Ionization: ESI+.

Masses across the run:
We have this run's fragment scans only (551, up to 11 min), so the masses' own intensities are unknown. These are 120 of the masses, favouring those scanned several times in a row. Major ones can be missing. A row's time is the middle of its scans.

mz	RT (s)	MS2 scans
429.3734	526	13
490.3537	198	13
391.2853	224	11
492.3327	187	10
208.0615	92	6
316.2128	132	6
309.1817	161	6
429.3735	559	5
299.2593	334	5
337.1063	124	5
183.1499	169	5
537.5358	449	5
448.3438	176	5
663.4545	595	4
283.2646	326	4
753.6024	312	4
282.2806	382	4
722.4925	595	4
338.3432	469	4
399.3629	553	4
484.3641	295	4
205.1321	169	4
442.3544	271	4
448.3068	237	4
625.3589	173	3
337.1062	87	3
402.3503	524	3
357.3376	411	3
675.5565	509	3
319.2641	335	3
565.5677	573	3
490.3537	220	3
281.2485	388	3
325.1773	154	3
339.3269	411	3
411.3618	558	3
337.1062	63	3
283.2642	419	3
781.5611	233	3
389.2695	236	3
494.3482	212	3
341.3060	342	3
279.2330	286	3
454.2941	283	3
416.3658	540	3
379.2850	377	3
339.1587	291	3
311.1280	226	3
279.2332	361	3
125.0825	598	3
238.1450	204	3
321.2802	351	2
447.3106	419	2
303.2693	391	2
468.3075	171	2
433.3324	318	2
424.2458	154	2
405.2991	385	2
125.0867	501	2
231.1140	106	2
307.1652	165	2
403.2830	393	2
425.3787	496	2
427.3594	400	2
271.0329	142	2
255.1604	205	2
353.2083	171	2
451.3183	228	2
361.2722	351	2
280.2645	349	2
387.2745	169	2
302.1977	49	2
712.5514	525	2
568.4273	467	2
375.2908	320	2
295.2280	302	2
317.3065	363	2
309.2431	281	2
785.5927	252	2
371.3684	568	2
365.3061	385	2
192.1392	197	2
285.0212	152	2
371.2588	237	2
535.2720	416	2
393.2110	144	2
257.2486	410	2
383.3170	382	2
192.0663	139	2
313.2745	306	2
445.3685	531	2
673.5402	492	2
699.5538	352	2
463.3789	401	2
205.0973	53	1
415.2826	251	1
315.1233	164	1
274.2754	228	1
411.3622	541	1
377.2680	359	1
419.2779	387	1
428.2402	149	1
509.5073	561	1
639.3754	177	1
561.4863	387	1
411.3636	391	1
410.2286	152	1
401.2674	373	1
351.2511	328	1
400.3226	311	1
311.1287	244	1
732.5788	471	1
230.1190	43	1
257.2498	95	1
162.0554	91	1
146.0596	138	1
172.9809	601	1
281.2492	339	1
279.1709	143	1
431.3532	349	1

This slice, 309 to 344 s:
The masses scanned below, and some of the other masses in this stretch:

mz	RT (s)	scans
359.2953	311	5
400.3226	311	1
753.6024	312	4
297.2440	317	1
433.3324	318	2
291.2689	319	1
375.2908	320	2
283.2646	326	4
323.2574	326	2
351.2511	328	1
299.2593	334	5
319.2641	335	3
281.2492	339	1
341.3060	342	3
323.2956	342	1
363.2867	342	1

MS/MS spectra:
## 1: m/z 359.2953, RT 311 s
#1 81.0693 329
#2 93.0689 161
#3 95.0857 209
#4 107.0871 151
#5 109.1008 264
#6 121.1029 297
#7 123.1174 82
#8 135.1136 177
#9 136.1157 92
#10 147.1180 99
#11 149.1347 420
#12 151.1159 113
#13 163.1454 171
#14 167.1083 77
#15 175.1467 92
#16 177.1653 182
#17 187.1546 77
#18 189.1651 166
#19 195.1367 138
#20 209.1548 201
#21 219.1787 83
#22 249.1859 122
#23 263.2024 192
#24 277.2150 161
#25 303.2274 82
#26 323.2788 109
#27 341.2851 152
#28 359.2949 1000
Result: Composition C24H39O2+; not identified further.

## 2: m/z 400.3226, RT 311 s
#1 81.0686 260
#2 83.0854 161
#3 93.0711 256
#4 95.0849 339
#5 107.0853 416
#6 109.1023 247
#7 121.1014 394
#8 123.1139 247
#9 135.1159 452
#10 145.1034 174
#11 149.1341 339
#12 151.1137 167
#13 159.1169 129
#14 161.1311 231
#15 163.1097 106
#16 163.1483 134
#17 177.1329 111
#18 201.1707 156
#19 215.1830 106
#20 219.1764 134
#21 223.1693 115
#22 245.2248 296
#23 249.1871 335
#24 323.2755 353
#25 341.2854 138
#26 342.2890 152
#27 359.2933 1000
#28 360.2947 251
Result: Tentative composition C26H42NO2+. A better scan would help confirm this. (p = 0.86).
Assigned peaks: 83.0854: C6H11+; 95.0849: C7H11+; 107.0853: C8H11+; 121.1014: C9H13+; 135.1159: C10H15+; 159.1169: C12H15+; 163.1483: C12H19+; 223.1693: C14H23O2+; 245.2248: C18H29+; 341.2854: C24H37O+ (loss of C2H5NO); 342.2890: C24H38O+•; 359.2933: C24H39O2+ (loss of C2H3N)

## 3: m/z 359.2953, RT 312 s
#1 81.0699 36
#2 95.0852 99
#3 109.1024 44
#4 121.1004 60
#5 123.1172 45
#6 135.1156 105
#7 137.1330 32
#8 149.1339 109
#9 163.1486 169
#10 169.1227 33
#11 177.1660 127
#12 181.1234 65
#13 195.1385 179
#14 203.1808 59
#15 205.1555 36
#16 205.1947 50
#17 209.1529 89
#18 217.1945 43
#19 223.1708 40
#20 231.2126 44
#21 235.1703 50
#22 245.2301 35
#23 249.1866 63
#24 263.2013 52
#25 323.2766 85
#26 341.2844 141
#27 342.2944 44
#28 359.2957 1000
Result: [M+H-H2O]+ of C24H40O3; best candidate, uncertain: Lithocholic acid, CC(CCC(=O)O)C1CCC2C3CCC4CC(O)CCC4(C)C3CCC12C. (p = 0.52). Class: Steroids and steroid derivatives.
Candidates for C24H40O3 [M+H-H2O]+, with the chance of each: Lithocholic acid, CC(CCC(=O)O)C1CCC2C3CCC4CC(O)CCC4(C)C3CCC12C (52%); CC(CCC(=O)O)C1CCC2C3CCC4(O)CCCCC4(C)C3CCC12C (4%); CC(CCC(=O)O)C1CCC2C3CCC4CCCC(O)C4(C)C3CCC12C (4%); none of these (40%)
Assigned peaks: 81.0699: C6H9+; 95.0852: C7H11+; 121.1004: C9H13+; 123.1172: C9H15+; 135.1156: C10H15+; 137.1330: C10H17+; 163.1486: C12H19+; 169.1227: C10H17O2+; 195.1385: C12H19O2+; 205.1947: C15H25+; 209.1529: C13H21O2+; 217.1945: C16H25+; 235.1703: C15H23O2+; 263.2013: C17H27O2+ (loss of C7H12); 341.2844: C24H37O+ (loss of H2O); 359.2957: C24H39O2+ precursor

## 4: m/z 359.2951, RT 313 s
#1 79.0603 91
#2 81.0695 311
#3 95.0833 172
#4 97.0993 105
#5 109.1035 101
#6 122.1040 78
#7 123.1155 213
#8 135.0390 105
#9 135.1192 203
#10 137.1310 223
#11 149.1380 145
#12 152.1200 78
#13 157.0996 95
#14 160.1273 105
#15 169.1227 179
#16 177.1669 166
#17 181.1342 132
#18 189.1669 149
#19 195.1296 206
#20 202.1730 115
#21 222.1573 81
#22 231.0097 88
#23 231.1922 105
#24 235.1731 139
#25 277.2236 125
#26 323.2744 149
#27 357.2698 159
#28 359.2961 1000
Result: Composition C24H39O2+; not identified further.

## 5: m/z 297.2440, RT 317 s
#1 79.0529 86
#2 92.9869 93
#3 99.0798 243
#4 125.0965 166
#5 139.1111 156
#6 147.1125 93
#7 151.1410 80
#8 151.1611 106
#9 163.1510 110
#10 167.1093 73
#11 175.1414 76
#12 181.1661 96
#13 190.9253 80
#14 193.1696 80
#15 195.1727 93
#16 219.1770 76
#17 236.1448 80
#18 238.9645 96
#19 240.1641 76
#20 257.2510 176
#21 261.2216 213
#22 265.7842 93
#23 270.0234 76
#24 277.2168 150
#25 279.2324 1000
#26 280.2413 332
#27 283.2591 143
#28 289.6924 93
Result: Tentative composition C18H33O3+. (p = 0.84).
Assigned peaks: 99.0798: C6H11O+; 125.0965: C8H13O+; 139.1111: C9H15O+; 261.2216: C18H29O+ (loss of 2 H2O); 279.2324: C18H31O2+ (loss of H2O)

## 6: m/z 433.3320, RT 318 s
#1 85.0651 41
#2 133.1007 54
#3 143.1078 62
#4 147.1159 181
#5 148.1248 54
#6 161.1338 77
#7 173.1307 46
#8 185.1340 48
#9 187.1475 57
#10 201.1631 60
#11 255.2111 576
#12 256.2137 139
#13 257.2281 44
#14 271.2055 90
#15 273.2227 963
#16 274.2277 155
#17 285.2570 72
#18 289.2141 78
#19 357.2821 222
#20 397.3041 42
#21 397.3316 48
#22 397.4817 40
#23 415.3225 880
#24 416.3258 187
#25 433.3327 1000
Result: Composition C27H45O4+; not identified further. (p = 1.00).
Assigned peaks: 85.0651: C5H9O+; 133.1007: C10H13+; 147.1159: C11H15+; 187.1475: C14H19+; 201.1631: C15H21+; 255.2111: C19H27+; 271.2055: C19H27O+; 273.2227: C19H29O+; 285.2570: C21H33+; 289.2141: C19H29O2+; 415.3225: C27H43O3+ (loss of H2O); 433.3327: C27H45O4+ precursor

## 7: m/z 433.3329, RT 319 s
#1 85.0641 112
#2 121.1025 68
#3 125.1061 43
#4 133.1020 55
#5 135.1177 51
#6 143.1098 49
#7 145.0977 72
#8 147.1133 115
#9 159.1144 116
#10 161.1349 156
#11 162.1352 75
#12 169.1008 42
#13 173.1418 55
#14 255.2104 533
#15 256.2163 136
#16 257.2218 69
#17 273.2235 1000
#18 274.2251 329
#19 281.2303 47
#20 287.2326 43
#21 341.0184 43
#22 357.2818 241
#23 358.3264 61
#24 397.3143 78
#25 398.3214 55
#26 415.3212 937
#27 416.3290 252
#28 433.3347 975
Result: Neutral losses: H2O to 415.3212. Small ions: 135.1177 C10H15+, 133.1020 C10H13+.

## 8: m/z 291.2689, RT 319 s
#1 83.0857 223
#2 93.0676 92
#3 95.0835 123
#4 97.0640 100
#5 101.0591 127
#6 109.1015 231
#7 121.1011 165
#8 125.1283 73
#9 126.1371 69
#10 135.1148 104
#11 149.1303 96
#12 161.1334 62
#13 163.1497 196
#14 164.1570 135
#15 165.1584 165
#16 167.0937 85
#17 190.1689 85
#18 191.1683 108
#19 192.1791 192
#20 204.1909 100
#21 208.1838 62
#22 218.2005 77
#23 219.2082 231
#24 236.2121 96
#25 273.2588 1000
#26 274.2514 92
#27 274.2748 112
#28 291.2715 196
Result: Likely formula C20H34O ([M+H]+, ion C20H35O+). (p = 0.76).
Assigned peaks: 83.0857: C6H11+; 97.0640: C6H9O+; 109.1015: C8H13+; 121.1011: C9H13+; 161.1334: C12H17+; 273.2588: C20H33+ (loss of H2O)

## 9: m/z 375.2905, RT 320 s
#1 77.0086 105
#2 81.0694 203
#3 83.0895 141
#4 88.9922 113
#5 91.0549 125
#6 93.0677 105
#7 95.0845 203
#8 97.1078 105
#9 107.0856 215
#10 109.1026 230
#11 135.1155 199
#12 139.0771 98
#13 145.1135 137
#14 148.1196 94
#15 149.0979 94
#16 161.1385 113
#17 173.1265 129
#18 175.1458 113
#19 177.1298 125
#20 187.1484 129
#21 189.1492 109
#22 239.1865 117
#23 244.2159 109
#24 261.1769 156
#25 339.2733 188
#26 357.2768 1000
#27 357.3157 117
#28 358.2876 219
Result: Composition C24H39O3+; not identified further.

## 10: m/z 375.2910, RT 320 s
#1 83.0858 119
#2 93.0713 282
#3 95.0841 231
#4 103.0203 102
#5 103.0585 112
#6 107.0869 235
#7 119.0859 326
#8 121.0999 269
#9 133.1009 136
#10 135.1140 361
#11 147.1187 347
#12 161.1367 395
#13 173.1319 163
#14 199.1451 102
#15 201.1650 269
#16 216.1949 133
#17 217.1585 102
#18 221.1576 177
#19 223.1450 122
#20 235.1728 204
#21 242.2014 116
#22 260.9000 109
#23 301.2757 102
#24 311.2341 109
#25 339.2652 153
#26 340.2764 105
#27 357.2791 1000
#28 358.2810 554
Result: Composition C24H39O3+; not identified further.

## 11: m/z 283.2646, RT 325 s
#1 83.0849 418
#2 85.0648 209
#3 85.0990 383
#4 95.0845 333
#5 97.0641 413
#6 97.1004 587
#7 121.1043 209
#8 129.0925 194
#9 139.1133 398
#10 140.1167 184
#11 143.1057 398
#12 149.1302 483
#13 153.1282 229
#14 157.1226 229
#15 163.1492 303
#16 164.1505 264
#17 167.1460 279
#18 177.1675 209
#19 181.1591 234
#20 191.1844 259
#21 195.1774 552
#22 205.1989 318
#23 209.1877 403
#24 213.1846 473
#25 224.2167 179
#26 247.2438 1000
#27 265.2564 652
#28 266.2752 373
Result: Composition C18H35O2+; not identified further. Some main peaks are unassigned, so the spectrum may be mixed.

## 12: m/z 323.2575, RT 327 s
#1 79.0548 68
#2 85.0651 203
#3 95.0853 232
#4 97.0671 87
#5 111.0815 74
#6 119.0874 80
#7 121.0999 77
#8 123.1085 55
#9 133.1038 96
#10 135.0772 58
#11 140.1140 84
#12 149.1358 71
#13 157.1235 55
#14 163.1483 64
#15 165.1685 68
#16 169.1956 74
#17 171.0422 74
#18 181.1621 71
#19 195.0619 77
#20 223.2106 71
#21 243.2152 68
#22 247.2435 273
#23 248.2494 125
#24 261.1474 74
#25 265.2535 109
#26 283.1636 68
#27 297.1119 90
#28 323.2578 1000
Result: Composition C20H35O3+; not identified further.

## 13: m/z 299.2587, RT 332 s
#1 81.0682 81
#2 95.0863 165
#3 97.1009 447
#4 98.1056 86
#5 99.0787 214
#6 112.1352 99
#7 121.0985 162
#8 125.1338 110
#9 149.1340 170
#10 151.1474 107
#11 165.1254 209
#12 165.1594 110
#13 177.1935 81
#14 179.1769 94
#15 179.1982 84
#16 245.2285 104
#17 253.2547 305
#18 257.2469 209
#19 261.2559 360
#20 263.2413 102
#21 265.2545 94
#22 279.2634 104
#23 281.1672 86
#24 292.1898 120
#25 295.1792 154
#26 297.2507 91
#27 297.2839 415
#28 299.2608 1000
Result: Neutral losses: C2H2O to 257.2469. Small ions: 151.1474 C11H19+, 97.1009 C7H13+, 95.0863 C7H11+.

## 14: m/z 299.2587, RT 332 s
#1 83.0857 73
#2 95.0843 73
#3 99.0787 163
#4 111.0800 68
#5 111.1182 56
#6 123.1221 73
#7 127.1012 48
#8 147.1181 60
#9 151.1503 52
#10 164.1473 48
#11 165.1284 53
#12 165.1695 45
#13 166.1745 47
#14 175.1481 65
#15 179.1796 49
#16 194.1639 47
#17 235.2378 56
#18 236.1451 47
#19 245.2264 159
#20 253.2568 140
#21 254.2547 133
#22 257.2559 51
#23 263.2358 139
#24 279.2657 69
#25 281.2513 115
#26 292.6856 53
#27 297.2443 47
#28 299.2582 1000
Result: Composition C18H35O3+; not identified further.

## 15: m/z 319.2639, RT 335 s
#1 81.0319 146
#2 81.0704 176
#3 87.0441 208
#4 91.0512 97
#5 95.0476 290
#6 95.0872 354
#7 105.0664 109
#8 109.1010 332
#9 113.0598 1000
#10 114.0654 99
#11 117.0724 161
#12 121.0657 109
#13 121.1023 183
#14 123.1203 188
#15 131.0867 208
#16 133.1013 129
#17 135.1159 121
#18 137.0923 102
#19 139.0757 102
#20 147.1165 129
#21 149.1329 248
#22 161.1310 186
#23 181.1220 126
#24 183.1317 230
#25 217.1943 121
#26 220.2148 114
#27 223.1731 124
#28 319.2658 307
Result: Composition C21H35O2+; not identified further. (p = 1.00).
Assigned peaks: 81.0704: C6H9+; 87.0441: C4H7O2+; 109.1010: C8H13+; 113.0598: C6H9O2+; 121.0657: C8H9O+; 133.1013: C10H13+; 135.1159: C10H15+; 139.0757: C8H11O2+; 147.1165: C11H15+; 149.1329: C11H17+; 181.1220: C11H17O2+; 217.1943: C16H25+; 319.2658: C21H35O2+ precursor

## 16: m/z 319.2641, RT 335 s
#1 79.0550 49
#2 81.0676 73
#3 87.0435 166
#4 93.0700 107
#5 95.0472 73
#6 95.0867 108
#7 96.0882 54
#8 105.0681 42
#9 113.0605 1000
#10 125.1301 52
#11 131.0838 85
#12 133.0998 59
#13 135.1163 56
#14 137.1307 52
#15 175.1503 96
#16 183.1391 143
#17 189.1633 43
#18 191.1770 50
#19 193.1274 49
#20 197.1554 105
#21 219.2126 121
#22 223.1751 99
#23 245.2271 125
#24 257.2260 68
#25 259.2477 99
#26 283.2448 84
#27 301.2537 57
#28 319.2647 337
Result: Composition C21H35O2+; not identified further. A better scan would help confirm this. (p = 0.98).
Assigned peaks: 79.0550: C6H7+; 87.0435: C4H7O2+; 93.0700: C7H9+; 113.0605: C6H9O2+; 135.1163: C10H15+; 189.1633: C14H21+; 245.2271: C18H29+ (loss of C3H6O2); 257.2260: C19H29+ (loss of C2H6O2); 301.2537: C21H33O+ (loss of H2O); 319.2647: C21H35O2+ precursor

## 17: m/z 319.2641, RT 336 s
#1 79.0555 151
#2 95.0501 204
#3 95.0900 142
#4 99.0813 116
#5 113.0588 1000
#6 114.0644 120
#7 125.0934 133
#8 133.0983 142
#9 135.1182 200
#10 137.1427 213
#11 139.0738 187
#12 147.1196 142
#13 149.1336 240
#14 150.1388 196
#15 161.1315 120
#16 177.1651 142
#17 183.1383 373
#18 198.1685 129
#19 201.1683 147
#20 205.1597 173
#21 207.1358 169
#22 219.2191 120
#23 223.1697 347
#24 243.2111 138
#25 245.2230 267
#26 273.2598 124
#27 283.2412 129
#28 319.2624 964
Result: Composition C21H35O2+; not identified further. A better scan would help confirm this.

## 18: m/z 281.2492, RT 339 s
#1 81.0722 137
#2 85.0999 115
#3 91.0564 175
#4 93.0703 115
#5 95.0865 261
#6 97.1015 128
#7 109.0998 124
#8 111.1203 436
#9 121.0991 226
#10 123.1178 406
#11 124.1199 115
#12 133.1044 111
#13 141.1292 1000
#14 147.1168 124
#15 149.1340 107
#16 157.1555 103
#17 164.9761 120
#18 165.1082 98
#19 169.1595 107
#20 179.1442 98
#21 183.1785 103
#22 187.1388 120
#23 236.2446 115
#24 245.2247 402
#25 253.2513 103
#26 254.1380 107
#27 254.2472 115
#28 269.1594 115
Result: Tentative composition C18H33O2+. Some main peaks are unassigned, so the spectrum may be mixed.

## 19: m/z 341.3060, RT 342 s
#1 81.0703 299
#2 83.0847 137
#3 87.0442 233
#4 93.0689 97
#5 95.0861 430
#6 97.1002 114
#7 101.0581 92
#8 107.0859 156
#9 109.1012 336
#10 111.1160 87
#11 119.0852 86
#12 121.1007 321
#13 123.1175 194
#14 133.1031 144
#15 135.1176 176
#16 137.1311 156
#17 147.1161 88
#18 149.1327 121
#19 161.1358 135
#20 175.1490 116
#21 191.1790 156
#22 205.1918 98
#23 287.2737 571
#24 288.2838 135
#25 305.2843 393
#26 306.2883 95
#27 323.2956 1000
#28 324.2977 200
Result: Likely formula C21H40O3 ([M+H]+, ion C21H41O3+). (p = 0.97).
Candidates for C21H40O3 [M+H]+, with the chance of each: henicosa-12,15-diene-1,2,4-triol, CCCCCC=CCC=CCCCCCCCC(O)CC(O)CO (27%); henicosa-12,15-diene-1,2,3-triol, CCCCCC=CCC=CCCCCCCCCC(O)C(O)CO (5%); none of these (68%)
Assigned peaks: 81.0703: C6H9+; 83.0847: C6H11+; 87.0442: C4H7O2+; 93.0689: C7H9+; 95.0861: C7H11+; 97.1002: C7H13+; 107.0859: C8H11+; 109.1012: C8H13+; 111.1160: C8H15+; 119.0852: C9H11+; 121.1007: C9H13+; 123.1175: C9H15+; 135.1176: C10H15+; 147.1161: C11H15+; 149.1327: C11H17+; 175.1490: C13H19+; 287.2737: C21H35+ (loss of 3 H2O); 305.2843: C21H37O+ (loss of 2 H2O); 323.2956: C21H39O2+ (loss of H2O)

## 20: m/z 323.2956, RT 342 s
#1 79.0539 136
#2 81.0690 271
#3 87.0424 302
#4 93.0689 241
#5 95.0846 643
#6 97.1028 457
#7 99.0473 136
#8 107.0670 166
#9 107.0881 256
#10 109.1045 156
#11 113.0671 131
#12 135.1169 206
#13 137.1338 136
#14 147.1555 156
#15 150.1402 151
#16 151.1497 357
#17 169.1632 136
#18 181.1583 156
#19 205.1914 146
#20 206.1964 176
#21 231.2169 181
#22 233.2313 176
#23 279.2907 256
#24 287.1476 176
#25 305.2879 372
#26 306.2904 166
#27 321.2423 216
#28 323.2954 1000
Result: Tentative composition C21H39O2+. Some main peaks are unassigned, so the spectrum may be mixed.

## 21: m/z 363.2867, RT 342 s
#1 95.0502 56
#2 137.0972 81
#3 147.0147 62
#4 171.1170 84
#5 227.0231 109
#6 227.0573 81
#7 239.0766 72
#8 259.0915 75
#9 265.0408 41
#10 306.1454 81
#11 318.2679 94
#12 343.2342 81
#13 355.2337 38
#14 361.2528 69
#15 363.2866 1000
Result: Appears at about the same time as scan 19, and together they fit one molecule, C21H40O3, as [M+H]+ there and [M+Na]+ here. That would make the ion C21H40NaO3+.

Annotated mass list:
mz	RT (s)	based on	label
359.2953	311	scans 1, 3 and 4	tentatively Lithocholic acid, C24H40O3 [M+H-H2O]+
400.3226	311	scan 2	tentatively C26H42NO2+
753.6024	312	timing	probably [2M+H]+ of the molecule that gives 359.2953 (tentatively Lithocholic acid)
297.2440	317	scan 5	tentatively C18H33O3+
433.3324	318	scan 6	C27H45O4+
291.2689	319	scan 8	probably C20H34O [M+H]+
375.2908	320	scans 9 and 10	probably C24H39O3+
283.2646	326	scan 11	probably C18H35O2+ (the spectrum may be mixed)
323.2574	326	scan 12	probably C20H35O3+
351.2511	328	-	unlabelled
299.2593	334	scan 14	probably C18H35O3+
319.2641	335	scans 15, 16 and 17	C21H35O2+
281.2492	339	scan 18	tentatively C18H33O2+ (the spectrum may be mixed)
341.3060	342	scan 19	probably C21H40O3 [M+H]+
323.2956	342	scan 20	tentatively C21H39O2+ (the spectrum may be mixed)
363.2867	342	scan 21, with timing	probably [M+Na]+ of the molecule that gives 341.3060 (C21H40O3)

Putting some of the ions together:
- At 311 s, 2 masses probably come from one molecule, tentatively Lithocholic acid (C24H40O3): 359.2953 [M+H-H2O]+ and 753.6024 [2M+H]+.
- At 342 s, 2 masses probably come from one molecule, C21H40O3: 341.3060 [M+H]+ and 363.2867 [M+Na]+.